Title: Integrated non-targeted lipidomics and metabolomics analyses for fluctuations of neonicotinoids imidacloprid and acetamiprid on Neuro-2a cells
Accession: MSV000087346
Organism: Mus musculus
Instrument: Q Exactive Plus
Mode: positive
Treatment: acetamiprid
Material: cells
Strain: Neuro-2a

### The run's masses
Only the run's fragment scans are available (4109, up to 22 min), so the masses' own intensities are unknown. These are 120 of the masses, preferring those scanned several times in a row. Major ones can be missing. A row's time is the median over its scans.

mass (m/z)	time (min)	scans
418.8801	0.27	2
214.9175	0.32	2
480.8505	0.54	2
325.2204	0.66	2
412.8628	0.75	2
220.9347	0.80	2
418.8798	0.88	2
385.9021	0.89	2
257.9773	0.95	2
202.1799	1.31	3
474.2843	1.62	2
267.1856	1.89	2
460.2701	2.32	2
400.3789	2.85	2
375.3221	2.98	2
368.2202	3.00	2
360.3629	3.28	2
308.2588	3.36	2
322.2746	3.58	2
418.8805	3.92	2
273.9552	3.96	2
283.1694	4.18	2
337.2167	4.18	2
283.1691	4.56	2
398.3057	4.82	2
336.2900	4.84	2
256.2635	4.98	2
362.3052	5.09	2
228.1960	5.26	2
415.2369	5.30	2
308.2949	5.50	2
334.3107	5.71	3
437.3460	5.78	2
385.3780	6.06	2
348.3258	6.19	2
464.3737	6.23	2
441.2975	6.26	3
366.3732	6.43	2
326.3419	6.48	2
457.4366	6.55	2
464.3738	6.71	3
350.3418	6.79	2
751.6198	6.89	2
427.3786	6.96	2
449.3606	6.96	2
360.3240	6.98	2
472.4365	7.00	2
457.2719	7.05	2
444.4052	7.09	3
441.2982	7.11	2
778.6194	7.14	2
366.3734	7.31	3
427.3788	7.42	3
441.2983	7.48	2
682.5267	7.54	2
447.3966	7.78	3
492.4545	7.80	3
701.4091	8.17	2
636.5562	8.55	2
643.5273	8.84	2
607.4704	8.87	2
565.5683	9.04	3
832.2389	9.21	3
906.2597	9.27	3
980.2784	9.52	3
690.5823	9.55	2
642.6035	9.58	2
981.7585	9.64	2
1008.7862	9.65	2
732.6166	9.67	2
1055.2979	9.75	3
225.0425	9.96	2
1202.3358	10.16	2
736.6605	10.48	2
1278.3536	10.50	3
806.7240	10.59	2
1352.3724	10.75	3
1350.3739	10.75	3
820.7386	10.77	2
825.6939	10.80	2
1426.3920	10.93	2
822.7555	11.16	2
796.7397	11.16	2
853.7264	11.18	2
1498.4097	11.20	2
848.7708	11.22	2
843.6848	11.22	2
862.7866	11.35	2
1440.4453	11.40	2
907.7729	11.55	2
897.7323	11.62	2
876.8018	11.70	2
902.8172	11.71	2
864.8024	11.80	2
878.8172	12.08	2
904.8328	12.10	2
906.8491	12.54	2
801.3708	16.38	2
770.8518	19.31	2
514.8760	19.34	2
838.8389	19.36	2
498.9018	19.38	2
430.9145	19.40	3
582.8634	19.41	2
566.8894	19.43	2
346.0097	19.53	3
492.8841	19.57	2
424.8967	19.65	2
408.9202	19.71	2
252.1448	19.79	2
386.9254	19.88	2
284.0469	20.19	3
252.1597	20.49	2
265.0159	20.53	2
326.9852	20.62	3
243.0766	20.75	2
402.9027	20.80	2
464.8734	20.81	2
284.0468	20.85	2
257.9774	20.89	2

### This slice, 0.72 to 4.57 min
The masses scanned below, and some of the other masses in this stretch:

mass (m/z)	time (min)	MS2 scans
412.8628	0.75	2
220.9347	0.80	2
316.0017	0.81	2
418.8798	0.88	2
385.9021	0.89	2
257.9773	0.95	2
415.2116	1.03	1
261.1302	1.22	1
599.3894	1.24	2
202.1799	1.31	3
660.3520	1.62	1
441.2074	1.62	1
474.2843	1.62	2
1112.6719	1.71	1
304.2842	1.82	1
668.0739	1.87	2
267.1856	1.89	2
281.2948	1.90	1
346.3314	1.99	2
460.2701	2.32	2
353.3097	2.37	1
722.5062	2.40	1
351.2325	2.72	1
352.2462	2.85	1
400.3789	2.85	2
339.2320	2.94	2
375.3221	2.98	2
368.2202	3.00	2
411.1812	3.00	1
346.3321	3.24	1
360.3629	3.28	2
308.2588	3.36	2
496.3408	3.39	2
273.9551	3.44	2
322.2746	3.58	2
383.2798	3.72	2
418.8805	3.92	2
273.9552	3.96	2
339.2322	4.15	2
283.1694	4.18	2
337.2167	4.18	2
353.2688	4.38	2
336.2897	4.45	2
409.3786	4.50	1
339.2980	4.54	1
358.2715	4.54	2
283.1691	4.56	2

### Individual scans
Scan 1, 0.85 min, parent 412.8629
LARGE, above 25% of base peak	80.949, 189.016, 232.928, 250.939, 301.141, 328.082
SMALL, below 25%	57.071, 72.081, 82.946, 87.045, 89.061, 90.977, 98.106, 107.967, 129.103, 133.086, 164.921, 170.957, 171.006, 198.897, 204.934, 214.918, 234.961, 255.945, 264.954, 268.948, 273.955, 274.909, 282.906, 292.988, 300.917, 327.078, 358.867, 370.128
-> Small ions: 133.086 C6H13O3+, 89.061 C4H9O2+.

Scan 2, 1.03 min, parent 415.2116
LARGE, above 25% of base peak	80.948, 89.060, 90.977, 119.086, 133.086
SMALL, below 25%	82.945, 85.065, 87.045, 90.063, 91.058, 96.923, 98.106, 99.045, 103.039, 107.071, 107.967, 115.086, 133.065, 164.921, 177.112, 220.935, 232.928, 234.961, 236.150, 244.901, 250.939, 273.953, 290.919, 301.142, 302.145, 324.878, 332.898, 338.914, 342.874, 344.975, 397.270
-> Ion formula probably C24H31O6+. Confidence 0.52.
Peaks: 85.065 C5H9O+; 87.045 C4H7O2+; 99.045 C5H7O2+; 103.039 C4H7O3+; 107.071 C4H11O3+; 119.086 C9H11+

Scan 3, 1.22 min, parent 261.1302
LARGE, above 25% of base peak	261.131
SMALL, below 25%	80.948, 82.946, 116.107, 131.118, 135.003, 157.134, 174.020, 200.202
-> No confident match or formula.

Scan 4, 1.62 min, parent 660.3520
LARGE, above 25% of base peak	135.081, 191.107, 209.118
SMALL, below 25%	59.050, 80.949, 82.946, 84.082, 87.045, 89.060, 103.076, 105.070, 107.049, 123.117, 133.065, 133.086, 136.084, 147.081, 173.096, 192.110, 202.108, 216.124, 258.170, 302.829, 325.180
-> Ion formula probably C39H50NO8+. Confidence 0.76.
Peaks: 59.050 C3H7O+; 84.082 C5H10N+; 105.070 C8H9+; 107.049 C7H7O+; 133.065 C9H9O+; 135.081 C9H11O+; 147.081 C10H11O+; 173.096 C12H13O+; 191.107 C12H15O2+; 202.108 C9H16NO4+; 209.118 C12H17O3+; 216.124 C10H18NO4+; 258.170 C13H24NO4+; 325.180 C21H25O3+

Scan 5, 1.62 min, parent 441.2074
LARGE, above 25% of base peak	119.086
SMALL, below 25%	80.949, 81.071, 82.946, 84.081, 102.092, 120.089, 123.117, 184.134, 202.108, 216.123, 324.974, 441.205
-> Tentative formulas, best first: C17H33N2O11+, score 0.25. Small ions: 119.086 C9H11+, 102.092 C5H12NO+.

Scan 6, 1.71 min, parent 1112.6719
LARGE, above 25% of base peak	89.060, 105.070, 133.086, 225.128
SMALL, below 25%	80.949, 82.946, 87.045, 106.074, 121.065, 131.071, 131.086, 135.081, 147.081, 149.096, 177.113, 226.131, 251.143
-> Ion formula probably C58H98NO19+. Confidence 0.51.
Peaks: 87.045 C4H7O2+; 89.060 C4H9O2+; 105.070 C8H9+; 121.065 C8H9O+; 131.071 C6H11O3+; 131.086 C10H11+; 133.086 C6H13O3+; 147.081 C10H11O+; 149.096 C10H13O+; 177.113 C8H17O4+; 225.128 C16H17O+

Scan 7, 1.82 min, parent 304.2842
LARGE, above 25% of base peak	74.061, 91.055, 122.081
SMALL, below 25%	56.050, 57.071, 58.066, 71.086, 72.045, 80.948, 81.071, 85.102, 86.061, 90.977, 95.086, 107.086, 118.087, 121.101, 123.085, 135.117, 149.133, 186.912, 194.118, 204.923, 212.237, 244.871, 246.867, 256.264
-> Ion formula probably C17H38NO3+. A better scan would help confirm this. Confidence 0.83.
Peaks: 56.050 C3H6N+; 57.071 C4H9+; 58.066 C3H8N+; 71.086 C5H11+; 72.045 C3H6NO+; 74.061 C3H8NO+; 85.102 C6H13+; 86.061 C4H8NO+; 91.055 C7H7+; 118.087 C5H12NO2+; 122.081 C4H12NO3+; 135.117 C10H15+; 149.133 C11H17+; 212.237 C14H30N+; 256.264 C16H34NO+

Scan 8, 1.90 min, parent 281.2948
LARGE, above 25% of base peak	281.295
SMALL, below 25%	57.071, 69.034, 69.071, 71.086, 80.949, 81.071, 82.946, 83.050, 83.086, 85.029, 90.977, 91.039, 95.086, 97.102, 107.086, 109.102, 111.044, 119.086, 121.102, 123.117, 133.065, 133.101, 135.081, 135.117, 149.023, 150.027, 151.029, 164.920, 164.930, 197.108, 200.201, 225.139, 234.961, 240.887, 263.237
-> Small ions: 109.102 C8H13+, 97.102 C7H13+, 95.086 C7H11+, 83.086 C6H11+, 81.071 C6H9+, 71.086 C5H11+, 69.071 C5H9+, 69.034 C4H5O+, 57.071 C4H9+.

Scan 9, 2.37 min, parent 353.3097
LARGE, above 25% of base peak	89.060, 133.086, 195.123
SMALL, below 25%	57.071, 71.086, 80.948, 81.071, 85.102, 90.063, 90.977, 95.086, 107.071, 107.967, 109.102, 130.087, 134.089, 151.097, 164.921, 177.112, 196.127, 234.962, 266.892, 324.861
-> Ion C18H42NO5+, likely [M+NH4]+ of C18H38O5; structure open. What was isolated is the M+1 isotope of that ion. Confidence 0.79.

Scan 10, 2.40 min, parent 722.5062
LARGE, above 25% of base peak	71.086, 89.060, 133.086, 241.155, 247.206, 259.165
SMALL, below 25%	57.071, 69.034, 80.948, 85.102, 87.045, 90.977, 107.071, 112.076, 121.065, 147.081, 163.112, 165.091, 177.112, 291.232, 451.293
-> [M+NH4]+ of C37H68O12; a weak lead is CCCCCCCCCc1ccc(OCCOCCOCCOCCOCCOCCOCCOCCOCCOCCOCCO)cc1 or something close to it. Confidence 0.52. Likely class: Phenol ethers.
Chance of each structure for C37H68O12 [M+NH4]+: CCCCCCCCCc1ccc(OCCOCCOCCOCCOCCOCCOCCOCCOCCOCCOCCO)cc1 (37%); CCCCCCC(C)(C)c1ccc(OCCOCCOCCOCCOCCOCCOCCOCCOCCOCCOCCO)cc1 (11%); CCC(C)CCC(CC)c1ccc(OCCOCCOCCOCCOCCOCCOCCOCCOCCOCCOCCO)cc1 (6%); something else (46%)
Peaks: 57.071 C4H9+; 69.034 C4H5O+; 71.086 C5H11+; 85.102 C6H13+; 87.045 C4H7O2+; 89.060 C4H9O2+; 107.071 C4H11O3+; 121.065 C8H9O+; 133.086 C6H13O3+; 147.081 C10H11O+; 165.091 C10H13O2+; 177.112 C8H17O4+; 247.206 C17H27O+; 291.232 C19H31O2+; 451.293 C22H43O9+

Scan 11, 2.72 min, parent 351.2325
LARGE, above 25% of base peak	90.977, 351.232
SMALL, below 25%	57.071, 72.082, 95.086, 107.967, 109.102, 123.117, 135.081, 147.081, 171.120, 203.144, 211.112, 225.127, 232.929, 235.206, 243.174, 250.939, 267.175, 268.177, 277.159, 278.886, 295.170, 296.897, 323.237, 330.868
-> Small ions: 95.086 C7H11+, 57.071 C4H9+.

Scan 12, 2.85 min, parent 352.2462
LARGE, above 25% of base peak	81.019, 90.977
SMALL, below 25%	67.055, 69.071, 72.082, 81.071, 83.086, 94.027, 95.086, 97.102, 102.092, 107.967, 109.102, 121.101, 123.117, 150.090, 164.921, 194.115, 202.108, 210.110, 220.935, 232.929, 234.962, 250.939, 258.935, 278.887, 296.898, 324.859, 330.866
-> Small ions: 109.102 C8H13+, 95.086 C7H11+, 81.071 C6H9+.

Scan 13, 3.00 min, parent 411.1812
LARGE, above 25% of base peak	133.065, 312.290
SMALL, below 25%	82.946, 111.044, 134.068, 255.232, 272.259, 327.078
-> Tentative formulas, best first: C24H27O6+, score 0.26. Small ions: 111.044 C6H7O2+.

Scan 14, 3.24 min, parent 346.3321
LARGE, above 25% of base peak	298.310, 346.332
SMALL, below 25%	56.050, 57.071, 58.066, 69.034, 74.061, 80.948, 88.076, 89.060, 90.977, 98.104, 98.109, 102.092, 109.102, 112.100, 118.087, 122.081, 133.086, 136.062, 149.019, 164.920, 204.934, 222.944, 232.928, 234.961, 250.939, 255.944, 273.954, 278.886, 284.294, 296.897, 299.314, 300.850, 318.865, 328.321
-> Ion formula probably C20H44NO3+.

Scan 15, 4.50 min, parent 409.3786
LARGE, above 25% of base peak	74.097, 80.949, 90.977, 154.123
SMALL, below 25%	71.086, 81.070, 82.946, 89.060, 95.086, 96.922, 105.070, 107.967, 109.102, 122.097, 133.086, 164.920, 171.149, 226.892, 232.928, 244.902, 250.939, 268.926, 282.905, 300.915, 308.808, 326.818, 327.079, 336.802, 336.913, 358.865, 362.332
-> Small ions: 122.097 C8H12N+, 109.102 C8H13+, 105.070 C8H9+, 95.086 C7H11+, 89.060 C4H9O2+, 74.097 C4H12N+.

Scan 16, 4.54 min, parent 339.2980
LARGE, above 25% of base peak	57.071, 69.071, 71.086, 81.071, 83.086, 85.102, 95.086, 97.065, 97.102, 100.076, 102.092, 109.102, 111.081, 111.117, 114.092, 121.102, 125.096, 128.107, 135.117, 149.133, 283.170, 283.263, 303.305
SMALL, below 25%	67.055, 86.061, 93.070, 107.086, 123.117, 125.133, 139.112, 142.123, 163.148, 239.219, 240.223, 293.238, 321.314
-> Small ions: 135.117 C10H15+, 128.107 C7H14NO+, 125.133 C9H17+, 125.096 C8H13O+, 121.102 C9H13+, 114.092 C6H12NO+, 111.117 C8H15+, 111.081 C7H11O+, 109.102 C8H13+, 107.086 C8H11+, 102.092 C5H12NO+, 100.076 C5H10NO+, 97.102 C7H13+, 97.065 C6H9O+, 95.086 C7H11+, 93.070 C7H9+, 86.061 C4H8NO+, 85.102 C6H13+, 83.086 C6H11+, 81.071 C6H9+, 71.086 C5H11+, 69.071 C5H9+, 67.055 C5H7+, 57.071 C4H9+.

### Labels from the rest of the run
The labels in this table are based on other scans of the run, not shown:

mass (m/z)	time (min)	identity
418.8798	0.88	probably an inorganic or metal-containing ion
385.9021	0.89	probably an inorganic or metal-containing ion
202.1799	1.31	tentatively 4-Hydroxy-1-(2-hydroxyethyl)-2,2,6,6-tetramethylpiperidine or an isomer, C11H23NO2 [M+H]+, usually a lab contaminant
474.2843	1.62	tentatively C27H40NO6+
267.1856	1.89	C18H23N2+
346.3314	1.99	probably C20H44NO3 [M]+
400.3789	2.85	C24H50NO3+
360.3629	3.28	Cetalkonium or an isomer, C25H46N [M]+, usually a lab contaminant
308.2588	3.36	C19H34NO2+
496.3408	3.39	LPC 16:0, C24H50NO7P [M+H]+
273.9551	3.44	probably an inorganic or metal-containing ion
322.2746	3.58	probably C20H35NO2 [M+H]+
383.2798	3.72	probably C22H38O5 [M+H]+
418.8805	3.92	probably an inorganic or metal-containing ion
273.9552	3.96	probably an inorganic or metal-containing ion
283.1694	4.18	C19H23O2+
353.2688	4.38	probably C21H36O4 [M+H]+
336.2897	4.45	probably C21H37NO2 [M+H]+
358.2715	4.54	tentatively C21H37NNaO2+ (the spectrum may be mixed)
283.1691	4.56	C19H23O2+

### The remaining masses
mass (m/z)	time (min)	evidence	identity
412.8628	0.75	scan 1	unlabelled
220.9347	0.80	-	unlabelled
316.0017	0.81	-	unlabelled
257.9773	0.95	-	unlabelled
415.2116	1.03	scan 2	tentatively C24H31O6+
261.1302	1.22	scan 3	unlabelled
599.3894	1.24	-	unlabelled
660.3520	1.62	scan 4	tentatively C39H50NO8+
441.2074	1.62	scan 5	unlabelled
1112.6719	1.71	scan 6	tentatively C58H98NO19+, in a PEG-type series, so probably a contaminant
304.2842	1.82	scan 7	tentatively C17H38NO3+
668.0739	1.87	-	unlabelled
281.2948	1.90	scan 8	unlabelled
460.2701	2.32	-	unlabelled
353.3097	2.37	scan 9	perhaps an isotope peak of C18H42NO5+
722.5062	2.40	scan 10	tentatively CCCCCCCCCc1ccc(OCCOCCOCCOCCOCCOCCOCCOCCOCCOCCOCCO)cc1 or an isomer, C37H68O12 [M+NH4]+, usually a lab contaminant
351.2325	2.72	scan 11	unlabelled
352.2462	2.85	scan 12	unlabelled
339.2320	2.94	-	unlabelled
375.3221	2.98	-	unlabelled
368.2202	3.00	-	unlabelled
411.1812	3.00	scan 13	unlabelled
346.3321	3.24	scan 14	tentatively C20H44NO3+
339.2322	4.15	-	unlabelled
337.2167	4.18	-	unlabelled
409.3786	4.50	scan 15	unlabelled
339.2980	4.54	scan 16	unlabelled